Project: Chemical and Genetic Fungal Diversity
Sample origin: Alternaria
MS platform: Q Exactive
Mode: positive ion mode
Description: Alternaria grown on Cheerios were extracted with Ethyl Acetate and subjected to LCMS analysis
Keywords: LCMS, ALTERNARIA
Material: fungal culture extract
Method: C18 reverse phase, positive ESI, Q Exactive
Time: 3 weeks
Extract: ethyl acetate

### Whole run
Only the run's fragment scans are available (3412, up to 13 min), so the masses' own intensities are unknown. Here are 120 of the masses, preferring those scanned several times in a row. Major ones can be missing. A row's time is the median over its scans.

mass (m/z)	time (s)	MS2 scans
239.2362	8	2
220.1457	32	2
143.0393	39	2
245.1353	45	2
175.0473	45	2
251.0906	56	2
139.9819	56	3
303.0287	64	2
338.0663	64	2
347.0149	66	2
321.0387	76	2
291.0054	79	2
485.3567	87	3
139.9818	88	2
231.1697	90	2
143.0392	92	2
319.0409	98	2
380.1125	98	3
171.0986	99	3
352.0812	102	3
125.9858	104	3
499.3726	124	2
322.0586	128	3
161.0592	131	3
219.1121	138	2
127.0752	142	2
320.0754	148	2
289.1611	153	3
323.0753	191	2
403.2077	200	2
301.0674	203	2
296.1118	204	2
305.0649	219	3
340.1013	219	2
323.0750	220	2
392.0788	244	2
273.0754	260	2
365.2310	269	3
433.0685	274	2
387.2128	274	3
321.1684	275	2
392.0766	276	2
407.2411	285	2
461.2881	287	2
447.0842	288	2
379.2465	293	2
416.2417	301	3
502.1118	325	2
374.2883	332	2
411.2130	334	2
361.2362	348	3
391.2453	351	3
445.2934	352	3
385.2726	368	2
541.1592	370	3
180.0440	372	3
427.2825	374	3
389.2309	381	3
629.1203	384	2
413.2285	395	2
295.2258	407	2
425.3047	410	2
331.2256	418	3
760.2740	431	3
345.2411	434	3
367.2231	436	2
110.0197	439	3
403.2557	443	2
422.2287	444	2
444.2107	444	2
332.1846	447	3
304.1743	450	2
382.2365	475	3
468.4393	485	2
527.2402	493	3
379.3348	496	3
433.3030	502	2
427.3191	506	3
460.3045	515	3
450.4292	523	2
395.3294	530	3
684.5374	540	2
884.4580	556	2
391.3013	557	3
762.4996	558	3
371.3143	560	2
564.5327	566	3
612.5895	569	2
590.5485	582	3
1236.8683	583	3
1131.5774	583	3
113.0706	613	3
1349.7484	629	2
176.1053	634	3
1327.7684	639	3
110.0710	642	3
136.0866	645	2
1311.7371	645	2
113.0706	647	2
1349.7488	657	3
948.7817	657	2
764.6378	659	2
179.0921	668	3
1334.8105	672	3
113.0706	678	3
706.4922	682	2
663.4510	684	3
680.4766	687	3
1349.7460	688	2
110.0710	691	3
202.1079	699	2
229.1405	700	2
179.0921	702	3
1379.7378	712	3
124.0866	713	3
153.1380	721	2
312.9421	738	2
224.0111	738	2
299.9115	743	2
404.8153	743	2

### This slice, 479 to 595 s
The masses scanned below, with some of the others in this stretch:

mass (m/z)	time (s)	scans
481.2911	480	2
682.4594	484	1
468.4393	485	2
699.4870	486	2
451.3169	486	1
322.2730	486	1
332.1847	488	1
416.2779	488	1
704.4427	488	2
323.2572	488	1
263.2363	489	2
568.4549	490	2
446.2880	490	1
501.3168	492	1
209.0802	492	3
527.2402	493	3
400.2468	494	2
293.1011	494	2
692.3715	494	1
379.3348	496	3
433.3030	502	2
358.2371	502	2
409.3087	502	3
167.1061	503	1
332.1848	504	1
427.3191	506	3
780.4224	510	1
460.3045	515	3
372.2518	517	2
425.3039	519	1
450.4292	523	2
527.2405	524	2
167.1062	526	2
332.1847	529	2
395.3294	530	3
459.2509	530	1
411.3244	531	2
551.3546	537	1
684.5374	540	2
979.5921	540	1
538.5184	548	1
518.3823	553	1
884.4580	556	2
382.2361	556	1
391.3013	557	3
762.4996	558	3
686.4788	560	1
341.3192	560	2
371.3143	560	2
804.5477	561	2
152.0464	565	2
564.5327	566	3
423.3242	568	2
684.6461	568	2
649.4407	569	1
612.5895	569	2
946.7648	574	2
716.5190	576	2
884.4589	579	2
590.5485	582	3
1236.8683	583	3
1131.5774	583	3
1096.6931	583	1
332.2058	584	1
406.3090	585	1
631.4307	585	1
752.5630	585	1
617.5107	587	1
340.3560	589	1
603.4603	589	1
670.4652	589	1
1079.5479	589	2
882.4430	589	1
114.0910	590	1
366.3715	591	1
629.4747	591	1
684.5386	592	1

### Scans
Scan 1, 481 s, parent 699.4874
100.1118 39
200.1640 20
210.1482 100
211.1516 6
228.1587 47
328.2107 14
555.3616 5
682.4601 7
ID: Neutral formula C36H63N3O9 ([M+NH4]+); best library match Enniatin A, SMILES CCC(C)C1C(=O)OC(C(C)C)C(=O)N(C)C(C(C)CC)C(=O)OC(C(C)C)C(=O)N(C)C(C(C)CC)C(=O)OC(C(C)C)C(=O)N1C. Stereochemistry is not determined.
Assigned peaks: 682.4601 C36H64N3O9+ loss of NH3 | 555.3616 C29H51N2O8+ | 328.2107 C17H30NO5+ | 228.1587 C12H22NO3+ | 210.1482 C12H20NO2+ | 200.1640 C11H22NO2+ | 100.1118 C6H14N+

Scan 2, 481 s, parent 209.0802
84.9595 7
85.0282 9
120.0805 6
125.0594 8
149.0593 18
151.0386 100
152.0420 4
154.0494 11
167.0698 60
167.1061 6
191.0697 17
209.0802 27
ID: Ion formula C11H13O4+; adduct and structure open.
Assigned peaks: 209.0802 C11H13O4+ (precursor) | 191.0697 C11H11O3+ loss of H2O | 167.0698 C9H11O3+ loss of C2H2O | 151.0386 C8H7O3+ loss of C3H6O | 149.0593 C9H9O2+ loss of C2H4O2 | 125.0594 C7H9O2+ loss of C4H4O2 | 85.0282 C4H5O2+

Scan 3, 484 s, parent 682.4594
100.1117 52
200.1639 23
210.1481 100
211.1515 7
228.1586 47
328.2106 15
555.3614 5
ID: Appears at about the same time as scan 1, and together they fit one molecule, C36H63N3O9, as [M+NH4]+ there and [M+H]+ here. [M+H]+, C36H63N3O9, CCC(C)C1C(=O)OC(C(C)C)C(=O)N(C)C(C(C)CC)C(=O)OC(C(C)C)C(=O)N(C)C(C(C)CC)C(=O)OC(C(C)C)C(=O)N1C, Enniatin A [level 2] Regioisomers cannot be ruled out by MS2.
Assigned peaks: 555.3614 C29H51N2O8+ | 328.2106 C17H30NO5+ | 228.1586 C12H22NO3+ | 210.1481 C12H20NO2+ | 200.1639 C11H22NO2+ | 100.1117 C6H14N+

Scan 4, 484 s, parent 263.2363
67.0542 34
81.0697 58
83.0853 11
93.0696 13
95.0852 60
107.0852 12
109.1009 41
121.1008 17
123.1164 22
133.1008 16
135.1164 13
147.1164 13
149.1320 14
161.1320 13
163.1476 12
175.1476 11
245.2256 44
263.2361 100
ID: Ion formula C18H31O+; adduct and structure open. Class: Fatty Acyls.
Assigned peaks: 263.2361 C18H31O+ (precursor) | 245.2256 C18H29+ loss of H2O | 175.1476 C13H19+ loss of C5H12O | 163.1476 C12H19+ | 161.1320 C12H17+ | 149.1320 C11H17+ | 147.1164 C11H15+ | 135.1164 C10H15+ | 133.1008 C10H13+ | 123.1164 C9H15+ | 121.1008 C9H13+ | 109.1009 C8H13+ | 107.0852 C8H11+ | 95.0852 C7H11+ | 93.0696 C7H9+ | 83.0853 C6H11+ | 81.0697 C6H9+ | 67.0542 C5H7+

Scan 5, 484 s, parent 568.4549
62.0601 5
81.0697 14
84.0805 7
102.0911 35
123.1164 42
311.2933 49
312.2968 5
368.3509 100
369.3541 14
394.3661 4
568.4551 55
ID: Ion formula C33H62NO6+; adduct and structure open. Class: Fatty Acyls.
Assigned peaks: 568.4551 C33H62NO6+ (precursor) | 394.3661 C25H48NO2+ | 368.3509 C23H46NO2+ | 311.2933 C20H39O2+ | 123.1164 C9H15+ | 102.0911 C5H12NO+ | 84.0805 C5H10N+ | 81.0697 C6H9+ | 62.0601 C2H8NO+

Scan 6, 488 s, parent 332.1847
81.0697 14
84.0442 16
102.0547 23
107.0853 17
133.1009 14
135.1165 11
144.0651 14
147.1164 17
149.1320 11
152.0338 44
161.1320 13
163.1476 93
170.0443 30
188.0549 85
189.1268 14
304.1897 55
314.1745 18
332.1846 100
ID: Ion formula C19H26NO4+; adduct and structure open.
Assigned peaks: 332.1846 C19H26NO4+ (precursor) | 314.1745 C19H24NO3+ loss of H2O | 304.1897 C18H26NO3+ loss of CO | 189.1268 C13H17O+ | 170.0443 C7H8NO4+ | 163.1476 C12H19+ | 161.1320 C12H17+ | 152.0338 C7H6NO3+ | 149.1320 C11H17+ | 147.1164 C11H15+ | 144.0651 C6H10NO3+ | 135.1165 C10H15+ | 133.1009 C10H13+ | 107.0853 C8H11+ | 102.0547 C4H8NO2+ | 84.0442 C4H6NO+ | 81.0697 C6H9+

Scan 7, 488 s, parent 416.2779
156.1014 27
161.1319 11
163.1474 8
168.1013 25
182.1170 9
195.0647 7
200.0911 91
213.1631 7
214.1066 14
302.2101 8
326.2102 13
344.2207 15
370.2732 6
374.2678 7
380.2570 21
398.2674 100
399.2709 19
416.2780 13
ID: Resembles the [M+H]+ spectrum of a known compound (CCC(C)c1c(O)c(C(=O)C2C3C(C)CC(C)CC3C=CC2C2(C)OC2C)c(O)n1C, m/z 430.2952); the precursor differs by -CH2. 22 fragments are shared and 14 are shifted. Formula C25H37NO4, [M+H]+. Reads as one CH2 fewer (demethylated form or lower homolog). The scaffold is a hypothesis.
Assigned peaks: 416.2780 C25H38NO4+ (precursor) | 398.2674 C25H36NO3+ loss of H2O | 380.2570 C25H34NO2+ loss of 2 H2O | 374.2678 C23H36NO3+ loss of C2H2O | 370.2732 C24H36NO2+ loss of CH2O2 | 344.2207 C21H30NO3+ loss of C4H8O | 326.2102 C21H28NO2+ loss of C4H10O2 | 302.2101 C19H28NO2+ | 214.1066 C10H16NO4+ | 213.1631 C16H21+ | 200.0911 C9H14NO4+ | 182.1170 C10H16NO2+ | 168.1013 C9H14NO2+ | 163.1474 C12H19+ | 161.1319 C12H17+ | 156.1014 C8H14NO2+

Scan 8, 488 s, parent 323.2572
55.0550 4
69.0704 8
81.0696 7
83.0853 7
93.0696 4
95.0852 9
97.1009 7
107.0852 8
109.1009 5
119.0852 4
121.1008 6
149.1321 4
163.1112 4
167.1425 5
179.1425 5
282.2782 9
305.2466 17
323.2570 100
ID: Ion formula C20H35O3+; adduct and structure open.
Assigned peaks: 323.2570 C20H35O3+ (precursor) | 305.2466 C20H33O2+ loss of H2O | 179.1425 C12H19O+ | 167.1425 C11H19O+ | 163.1112 C11H15O+ | 149.1321 C11H17+ | 121.1008 C9H13+ | 119.0852 C9H11+ | 109.1009 C8H13+ | 107.0852 C8H11+ | 97.1009 C7H13+ | 95.0852 C7H11+ | 93.0696 C7H9+ | 83.0853 C6H11+ | 81.0696 C6H9+ | 69.0704 C5H9+ | 55.0550 C4H7+

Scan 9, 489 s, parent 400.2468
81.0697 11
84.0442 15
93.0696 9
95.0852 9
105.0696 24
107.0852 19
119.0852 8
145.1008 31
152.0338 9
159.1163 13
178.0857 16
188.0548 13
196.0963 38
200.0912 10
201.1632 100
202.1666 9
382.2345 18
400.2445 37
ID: C24H33NO4, [M+H]+: Altersetin or an isomer (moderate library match). CC=CC=CC1C=CC2CC(C)CCC2C1(C)C(O)=C1C(=O)C(C(C)O)N=C1O Could also be CC=CC=CC1C=CC2CC(C)CCC2C1(C)C(=O)c1c(O)[nH]c(C(C)O)c1O.
Assigned peaks: 400.2445 C24H34NO4+ (precursor) | 201.1632 C15H21+ | 196.0963 C10H14NO3+ | 178.0857 C10H12NO2+ | 159.1163 C12H15+ | 152.0338 C7H6NO3+ | 145.1008 C11H13+ | 119.0852 C9H11+ | 107.0852 C8H11+ | 105.0696 C8H9+ | 95.0852 C7H11+ | 93.0696 C7H9+ | 84.0442 C4H6NO+ | 81.0697 C6H9+

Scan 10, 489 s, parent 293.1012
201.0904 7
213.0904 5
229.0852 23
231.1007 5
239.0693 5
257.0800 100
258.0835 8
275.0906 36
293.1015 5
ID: Altenuene, C15H16O6, [M+H]+, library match (level 2). SMILES COc1cc(O)c2c(c1)C1=CC(O)C(O)CC1(C)OC2=O A positional isomer or stereoisomer could give the same spectrum.
Assigned peaks: 293.1015 C15H17O6+ (precursor) | 275.0906 C15H15O5+ loss of H2O | 257.0800 C15H13O4+ loss of 2 H2O | 239.0693 C15H11O3+ loss of 3 H2O | 231.1007 C14H15O3+ loss of CH2O3 | 229.0852 C14H13O3+ loss of CH2O2 + H2O | 213.0904 C14H13O2+ loss of CH4O4

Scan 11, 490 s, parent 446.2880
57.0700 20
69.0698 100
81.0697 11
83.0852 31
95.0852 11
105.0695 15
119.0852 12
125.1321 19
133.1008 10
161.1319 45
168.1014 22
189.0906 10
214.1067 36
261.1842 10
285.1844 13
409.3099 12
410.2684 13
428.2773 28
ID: Ion formula C26H40NO5+; adduct and structure open.
Assigned peaks: 428.2773 C26H38NO4+ loss of H2O | 410.2684 C26H36NO3+ loss of 2 H2O | 285.1844 C19H25O2+ | 261.1842 C17H25O2+ | 214.1067 C10H16NO4+ | 189.0906 C12H13O2+ | 168.1014 C9H14NO2+ | 161.1319 C12H17+ | 133.1008 C10H13+ | 125.1321 C9H17+ | 119.0852 C9H11+ | 105.0695 C8H9+ | 95.0852 C7H11+ | 83.0852 C6H11+ | 81.0697 C6H9+ | 69.0698 C5H9+ | 57.0700 C4H9+

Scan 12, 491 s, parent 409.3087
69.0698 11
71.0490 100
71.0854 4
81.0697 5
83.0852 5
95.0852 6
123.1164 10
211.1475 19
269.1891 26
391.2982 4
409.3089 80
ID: Ion formula C28H41O2+; adduct and structure open.
Assigned peaks: 409.3089 C28H41O2+ (precursor) | 391.2982 C28H39O+ loss of H2O | 269.1891 C19H25O+ | 211.1475 C16H19+ | 123.1164 C9H15+ | 95.0852 C7H11+ | 83.0852 C6H11+ | 81.0697 C6H9+ | 71.0854 C5H11+ | 71.0490 C4H7O+ | 69.0698 C5H9+

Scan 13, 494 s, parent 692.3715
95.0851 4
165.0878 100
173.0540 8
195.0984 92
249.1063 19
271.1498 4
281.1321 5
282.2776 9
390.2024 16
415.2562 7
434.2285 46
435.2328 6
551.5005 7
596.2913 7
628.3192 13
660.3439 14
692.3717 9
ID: Level 4: C40H46FN7O3 | [M+H]+.
Assigned peaks: 692.3717 C40H47FN7O3+ (precursor) | 660.3439 C39H43FN7O2+ loss of CH4O | 596.2913 C37H35FN7+ | 282.2776 C18H36NO+ | 271.1498 C10H19N6O3+ | 249.1063 C18H14F+ | 195.0984 C7H11N6O+ | 165.0878 C6H9N6+ | 95.0851 C7H11+

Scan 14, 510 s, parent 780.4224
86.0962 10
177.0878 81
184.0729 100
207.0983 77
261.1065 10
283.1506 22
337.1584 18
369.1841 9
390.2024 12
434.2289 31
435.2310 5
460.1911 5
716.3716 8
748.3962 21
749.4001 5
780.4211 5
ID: Losses from the precursor: CH4O to 748.3962. By mass alone: 86.0962 C5H12N+. No confident formula. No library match.

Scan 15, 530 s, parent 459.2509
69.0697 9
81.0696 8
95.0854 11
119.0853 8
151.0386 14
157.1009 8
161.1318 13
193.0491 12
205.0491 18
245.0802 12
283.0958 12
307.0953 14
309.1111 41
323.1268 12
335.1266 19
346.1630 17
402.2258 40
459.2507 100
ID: By mass alone: 161.1318 C12H17+, 157.1009 C12H13+, 119.0853 C9H11+, 95.0854 C7H11+, 81.0696 C6H9+, 69.0697 C5H9+. No confident formula. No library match.

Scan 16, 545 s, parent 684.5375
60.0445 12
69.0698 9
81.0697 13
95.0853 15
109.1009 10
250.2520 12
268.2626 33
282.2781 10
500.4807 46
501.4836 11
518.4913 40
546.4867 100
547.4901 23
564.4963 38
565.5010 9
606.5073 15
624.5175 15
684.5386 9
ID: Best ion formula, uncertain: C39H74NO8+.
Assigned peaks: 684.5386 C39H74NO8+ (precursor) | 624.5175 C37H70NO6+ loss of C2H4O2 | 606.5073 C37H68NO5+ loss of C2H6O3 | 564.4963 C35H66NO4+ | 546.4867 C35H64NO3+ | 518.4913 C34H64NO2+ | 500.4807 C34H62NO+ | 282.2781 C18H36NO+ | 268.2626 C17H34NO+ | 250.2520 C17H32N+ | 109.1009 C8H13+ | 95.0853 C7H11+ | 81.0697 C6H9+ | 69.0698 C5H9+ | 60.0445 C2H6NO+

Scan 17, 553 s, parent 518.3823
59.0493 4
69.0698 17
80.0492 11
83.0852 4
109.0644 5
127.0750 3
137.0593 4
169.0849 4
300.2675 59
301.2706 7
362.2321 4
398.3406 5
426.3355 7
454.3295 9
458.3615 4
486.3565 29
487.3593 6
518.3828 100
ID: Ion formula C31H52NO5+; adduct and structure open.
Assigned peaks: 518.3828 C31H52NO5+ (precursor) | 486.3565 C30H48NO4+ loss of CH4O | 458.3615 C29H48NO3+ loss of C2H4O2 | 454.3295 C29H44NO3+ | 426.3355 C28H44NO2+ loss of C3H8O3 | 398.3406 C27H44NO+ | 362.2321 C21H32NO4+ | 300.2675 C21H34N+ | 169.0849 C9H13O3+ | 137.0593 C8H9O2+ | 127.0750 C7H11O2+ | 109.0644 C7H9O+ | 83.0852 C6H11+ | 80.0492 C5H6N+ | 69.0698 C5H9+ | 59.0493 C3H7O+

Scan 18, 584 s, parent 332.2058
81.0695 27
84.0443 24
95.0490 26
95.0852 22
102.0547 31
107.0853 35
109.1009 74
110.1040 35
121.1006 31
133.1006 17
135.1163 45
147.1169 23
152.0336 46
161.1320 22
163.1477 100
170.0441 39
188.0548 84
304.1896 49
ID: Best ion formula, uncertain: C16H30NO6+. A better scan would help confirm this.
Assigned peaks: 188.0548 C7H10NO5+ | 170.0441 C7H8NO4+ | 163.1477 C12H19+ | 161.1320 C12H17+ | 152.0336 C7H6NO3+ | 147.1169 C11H15+ | 135.1163 C10H15+ | 133.1006 C10H13+ | 121.1006 C9H13+ | 109.1009 C8H13+ | 107.0853 C8H11+ | 95.0852 C7H11+ | 95.0490 C6H7O+ | 81.0695 C6H9+

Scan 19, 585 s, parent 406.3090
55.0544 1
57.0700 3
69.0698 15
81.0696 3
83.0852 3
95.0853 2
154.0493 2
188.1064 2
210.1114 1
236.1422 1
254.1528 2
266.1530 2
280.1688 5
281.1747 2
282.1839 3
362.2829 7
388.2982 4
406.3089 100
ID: Best ion formula, uncertain: C28H40NO+. Another ion of the same compound would help confirm this.
Assigned peaks: 406.3089 C28H40NO+ (precursor) | 388.2982 C28H38N+ loss of H2O | 362.2829 C26H36N+ loss of C2H4O | 282.1839 C19H24NO+ | 280.1688 C19H22NO+ | 266.1530 C18H20NO+ | 254.1528 C17H20NO+ | 236.1422 C17H18N+ | 188.1064 C12H14NO+ | 95.0853 C7H11+ | 83.0852 C6H11+ | 81.0696 C6H9+ | 69.0698 C5H9+ | 57.0700 C4H9+ | 55.0544 C4H7+

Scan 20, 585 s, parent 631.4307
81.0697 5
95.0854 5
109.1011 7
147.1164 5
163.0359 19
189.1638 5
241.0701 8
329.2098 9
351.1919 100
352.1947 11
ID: Best ion formula, uncertain: C39H60NaO5+. A better scan would help confirm this.
Assigned peaks: 351.1919 C21H28NaO3+ | 329.2098 C21H29O3+ | 189.1638 C14H21+ | 163.0359 C7H8NaO3+ | 147.1164 C11H15+ | 109.1011 C8H13+ | 95.0854 C7H11+ | 81.0697 C6H9+

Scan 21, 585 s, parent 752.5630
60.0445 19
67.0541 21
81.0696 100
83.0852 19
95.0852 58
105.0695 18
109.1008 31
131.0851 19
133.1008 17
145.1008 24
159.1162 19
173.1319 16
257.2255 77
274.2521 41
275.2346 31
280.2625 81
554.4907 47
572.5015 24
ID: Likely the lipid HexCer 37:4;O3 (C43H77NO9, [M+H]+).
Assigned peaks: 572.5015 C37H66NO3+ | 554.4907 C37H64NO2+ | 280.2625 C18H34NO+ | 274.2521 C19H32N+ | 257.2255 C19H29+ | 173.1319 C13H17+ | 159.1162 C12H15+ | 145.1008 C11H13+ | 133.1008 C10H13+ | 131.0851 C10H11+ | 109.1008 C8H13+ | 105.0695 C8H9+ | 95.0852 C7H11+ | 83.0852 C6H11+ | 81.0696 C6H9+ | 67.0541 C5H7+ | 60.0445 C2H6NO+

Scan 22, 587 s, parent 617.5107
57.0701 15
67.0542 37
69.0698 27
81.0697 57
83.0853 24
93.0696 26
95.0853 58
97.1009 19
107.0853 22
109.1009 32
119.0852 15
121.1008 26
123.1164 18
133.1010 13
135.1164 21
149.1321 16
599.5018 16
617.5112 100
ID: Best ion formula, uncertain: C39H69O5+.
Assigned peaks: 617.5112 C39H69O5+ (precursor) | 599.5018 C39H67O4+ loss of H2O | 149.1321 C11H17+ | 135.1164 C10H15+ | 133.1010 C10H13+ | 123.1164 C9H15+ | 121.1008 C9H13+ | 119.0852 C9H11+ | 109.1009 C8H13+ | 107.0853 C8H11+ | 97.1009 C7H13+ | 95.0853 C7H11+ | 93.0696 C7H9+ | 83.0853 C6H11+ | 81.0697 C6H9+ | 69.0698 C5H9+ | 67.0542 C5H7+ | 57.0701 C4H9+

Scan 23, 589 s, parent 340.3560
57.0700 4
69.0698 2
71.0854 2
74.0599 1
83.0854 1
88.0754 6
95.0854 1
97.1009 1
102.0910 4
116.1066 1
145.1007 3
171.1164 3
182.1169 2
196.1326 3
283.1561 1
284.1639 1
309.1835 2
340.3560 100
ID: [M+H]+ of C22H45NO; a weak lead is Docosanamide, CCCCCCCCCCCCCCCCCCCCCC(N)=O or something close to it. Class: Fatty Acyls.
Assigned peaks: 340.3560 C22H46NO+ (precursor) | 116.1066 C6H14NO+ | 102.0910 C5H12NO+ | 97.1009 C7H13+ | 95.0854 C7H11+ | 88.0754 C4H10NO+ | 83.0854 C6H11+ | 74.0599 C3H8NO+ | 71.0854 C5H11+ | 69.0698 C5H9+ | 57.0700 C4H9+
Possible structures for C22H45NO [M+H]+ (probability): Docosanamide, CCCCCCCCCCCCCCCCCCCCCC(N)=O, p=0.39 | something else, p=0.61

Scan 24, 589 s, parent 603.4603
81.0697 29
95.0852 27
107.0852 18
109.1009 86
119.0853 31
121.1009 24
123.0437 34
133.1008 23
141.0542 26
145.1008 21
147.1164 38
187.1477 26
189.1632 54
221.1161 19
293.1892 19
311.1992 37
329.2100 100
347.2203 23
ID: C37H63O6+; most likely C37H62O6 as [M+H]+. No structure assigned.
Assigned peaks: 347.2203 C21H31O4+ | 329.2100 C21H29O3+ | 311.1992 C21H27O2+ | 293.1892 C21H25O+ | 221.1161 C13H17O3+ | 189.1632 C14H21+ | 187.1477 C14H19+ | 147.1164 C11H15+ | 145.1008 C11H13+ | 141.0542 C7H9O3+ | 133.1008 C10H13+ | 123.0437 C7H7O2+ | 121.1009 C9H13+ | 119.0853 C9H11+ | 109.1009 C8H13+ | 107.0852 C8H11+ | 95.0852 C7H11+ | 81.0697 C6H9+

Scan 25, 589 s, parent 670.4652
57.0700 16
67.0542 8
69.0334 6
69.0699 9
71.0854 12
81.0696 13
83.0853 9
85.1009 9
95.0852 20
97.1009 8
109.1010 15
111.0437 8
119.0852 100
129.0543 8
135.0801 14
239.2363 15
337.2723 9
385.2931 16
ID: C40H64NO7+; most likely C40H60O7 as [M+NH4]+. No structure assigned.
Assigned peaks: 385.2931 C22H41O5+ | 337.2723 C21H37O3+ | 239.2363 C16H31O+ | 135.0801 C9H11O+ | 129.0543 C6H9O3+ | 119.0852 C9H11+ | 111.0437 C6H7O2+ | 109.1010 C8H13+ | 97.1009 C7H13+ | 95.0852 C7H11+ | 85.1009 C6H13+ | 83.0853 C6H11+ | 81.0696 C6H9+ | 71.0854 C5H11+ | 69.0699 C5H9+ | 69.0334 C4H5O+ | 67.0542 C5H7+ | 57.0700 C4H9+

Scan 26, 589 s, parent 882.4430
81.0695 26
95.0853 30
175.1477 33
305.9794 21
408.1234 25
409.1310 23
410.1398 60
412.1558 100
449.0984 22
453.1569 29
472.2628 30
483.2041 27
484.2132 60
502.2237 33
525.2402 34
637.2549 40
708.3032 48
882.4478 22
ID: By mass alone: 95.0853 C7H11+, 81.0695 C6H9+. No confident formula. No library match.

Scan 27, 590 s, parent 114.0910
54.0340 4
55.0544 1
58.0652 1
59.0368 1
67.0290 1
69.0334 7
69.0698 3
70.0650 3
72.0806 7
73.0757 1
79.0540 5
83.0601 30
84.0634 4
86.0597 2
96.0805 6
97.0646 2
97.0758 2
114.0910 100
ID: C6H12NO+; most likely C6H11NO as [M+H]+. No structure assigned.
Assigned peaks: 114.0910 C6H12NO+ (precursor) | 97.0646 C6H9O+ loss of NH3 | 96.0805 C6H10N+ loss of H2O | 86.0597 C4H8NO+ loss of C2H4 | 79.0540 C6H7+ loss of H2O + NH3 | 72.0806 C4H10N+ loss of C2H2O | 70.0650 C4H8N+ loss of C2H4O | 69.0698 C5H9+ loss of CH3NO | 69.0334 C4H5O+ loss of C2H7N | 58.0652 C3H8N+ loss of C3H4O | 55.0544 C4H7+ loss of C2H5NO | 54.0340 C3H4N+ loss of C3H8O
Possible structures for C6H11NO [M+H]+ (probability): Caprolactam, OC1=NCCCCC1, p=0.41 | 3-iminohexan-2-one, CCCC(=N)C(C)=O, p=0.04 | something else, p=0.55

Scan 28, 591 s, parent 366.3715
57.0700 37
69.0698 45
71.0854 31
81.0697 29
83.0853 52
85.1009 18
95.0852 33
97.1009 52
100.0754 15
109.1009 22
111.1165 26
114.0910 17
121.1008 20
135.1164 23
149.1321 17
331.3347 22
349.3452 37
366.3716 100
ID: C24H48NO+; most likely C24H47NO as [M+H]+. No structure assigned.
Assigned peaks: 366.3716 C24H48NO+ (precursor) | 349.3452 C24H45O+ loss of NH3 | 331.3347 C24H43+ loss of H2O + NH3 | 149.1321 C11H17+ | 135.1164 C10H15+ | 121.1008 C9H13+ | 114.0910 C6H12NO+ | 111.1165 C8H15+ | 109.1009 C8H13+ | 100.0754 C5H10NO+ | 97.1009 C7H13+ | 95.0852 C7H11+ | 85.1009 C6H13+ | 83.0853 C6H11+ | 81.0697 C6H9+ | 71.0854 C5H11+ | 69.0698 C5H9+ | 57.0700 C4H9+

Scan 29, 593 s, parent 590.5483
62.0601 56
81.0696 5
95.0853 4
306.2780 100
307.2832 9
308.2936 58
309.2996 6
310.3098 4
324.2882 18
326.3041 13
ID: C38H72NO3+; most likely C38H71NO3 as [M+H]+. No structure assigned.
Assigned peaks: 326.3041 C20H40NO2+ | 324.2882 C20H38NO2+ | 310.3098 C20H40NO+ | 308.2936 C20H38NO+ | 306.2780 C20H36NO+ | 95.0853 C7H11+ | 81.0696 C6H9+ | 62.0601 C2H8NO+

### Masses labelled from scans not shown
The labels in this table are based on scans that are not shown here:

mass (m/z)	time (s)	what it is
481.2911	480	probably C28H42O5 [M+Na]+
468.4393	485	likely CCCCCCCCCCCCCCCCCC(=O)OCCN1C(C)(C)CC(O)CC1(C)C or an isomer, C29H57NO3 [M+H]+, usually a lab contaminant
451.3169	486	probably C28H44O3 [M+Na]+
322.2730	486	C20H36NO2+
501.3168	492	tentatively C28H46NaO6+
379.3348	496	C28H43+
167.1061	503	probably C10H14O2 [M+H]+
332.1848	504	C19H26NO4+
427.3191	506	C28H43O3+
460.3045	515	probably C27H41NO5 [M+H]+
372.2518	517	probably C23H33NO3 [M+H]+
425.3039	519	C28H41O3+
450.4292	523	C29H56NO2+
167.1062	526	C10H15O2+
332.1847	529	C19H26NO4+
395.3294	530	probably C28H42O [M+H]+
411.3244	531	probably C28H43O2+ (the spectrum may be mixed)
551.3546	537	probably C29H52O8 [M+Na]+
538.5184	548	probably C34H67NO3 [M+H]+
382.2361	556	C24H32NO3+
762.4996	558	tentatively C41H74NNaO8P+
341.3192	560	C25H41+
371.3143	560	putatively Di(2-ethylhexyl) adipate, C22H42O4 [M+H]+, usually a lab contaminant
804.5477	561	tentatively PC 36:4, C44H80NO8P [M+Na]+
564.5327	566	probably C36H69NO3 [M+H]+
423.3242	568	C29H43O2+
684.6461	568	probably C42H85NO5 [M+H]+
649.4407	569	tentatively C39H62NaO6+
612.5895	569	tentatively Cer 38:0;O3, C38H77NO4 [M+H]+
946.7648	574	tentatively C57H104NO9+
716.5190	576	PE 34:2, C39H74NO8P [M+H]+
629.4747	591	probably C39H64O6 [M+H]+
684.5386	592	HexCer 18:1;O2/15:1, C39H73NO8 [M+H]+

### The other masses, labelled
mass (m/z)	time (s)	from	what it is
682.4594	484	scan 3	putatively Enniatin A or an isomer, C36H63N3O9 [M+H]+
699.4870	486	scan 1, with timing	probably [M+NH4]+ of the molecule that gives 682.4594 (putatively Enniatin A or an isomer)
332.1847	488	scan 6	C19H26NO4+
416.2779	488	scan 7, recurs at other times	probably C25H37NO4 [M+H]+ (perhaps background, or a peak's tail)
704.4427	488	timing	probably [M+Na]+ of the molecule that gives 682.4594 (putatively Enniatin A or an isomer)
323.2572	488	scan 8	C20H35O3+
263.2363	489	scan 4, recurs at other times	C18H31O+ (perhaps background, or a peak's tail)
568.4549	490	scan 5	C33H62NO6+
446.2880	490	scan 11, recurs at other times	C26H40NO5+ (perhaps background, or a peak's tail)
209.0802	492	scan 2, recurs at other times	C11H13O4+ (perhaps background, or a peak's tail)
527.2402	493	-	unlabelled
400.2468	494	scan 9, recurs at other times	tentatively Altersetin or an isomer, C24H33NO4 [M+H]+ (perhaps background, or a peak's tail)
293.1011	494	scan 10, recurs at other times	putatively Altenuene, C15H16O6 [M+H]+ (perhaps background, or a peak's tail)
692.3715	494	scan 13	probably C40H46FN7O3 [M+H]+
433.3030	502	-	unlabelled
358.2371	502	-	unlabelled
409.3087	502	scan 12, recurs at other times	C28H41O2+ (perhaps background, or a peak's tail)
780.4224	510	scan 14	unlabelled
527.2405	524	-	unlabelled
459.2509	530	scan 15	unlabelled
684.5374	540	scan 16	tentatively C39H74NO8+
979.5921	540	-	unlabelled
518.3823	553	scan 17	C31H52NO5+
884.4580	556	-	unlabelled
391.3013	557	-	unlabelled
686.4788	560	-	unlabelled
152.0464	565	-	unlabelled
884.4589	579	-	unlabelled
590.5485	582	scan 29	probably C38H71NO3 [M+H]+
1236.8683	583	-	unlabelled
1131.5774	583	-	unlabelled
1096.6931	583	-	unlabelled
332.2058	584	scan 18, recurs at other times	tentatively C16H30NO6+ (perhaps background, or a peak's tail)
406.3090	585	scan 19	tentatively C28H40NO+
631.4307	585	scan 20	tentatively C39H60NaO5+
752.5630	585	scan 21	likely HexCer 37:4;O3, C43H77NO9 [M+H]+
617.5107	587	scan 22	tentatively C39H69O5+
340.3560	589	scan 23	tentatively Docosanamide or an isomer, C22H45NO [M+H]+, usually a lab contaminant
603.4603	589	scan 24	probably C37H62O6 [M+H]+
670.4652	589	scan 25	probably C40H60O7 [M+NH4]+
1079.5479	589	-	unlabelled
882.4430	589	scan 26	unlabelled
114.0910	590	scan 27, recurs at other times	probably C6H11NO [M+H]+ (perhaps background, or a peak's tail)
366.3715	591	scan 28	probably C24H47NO [M+H]+

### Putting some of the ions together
- At 484 s, 3 masses probably come from one molecule, putatively Enniatin A or an isomer (C36H63N3O9): 682.4594 [M+H]+, 704.4427 [M+Na]+ and 699.4870 [M+NH4]+.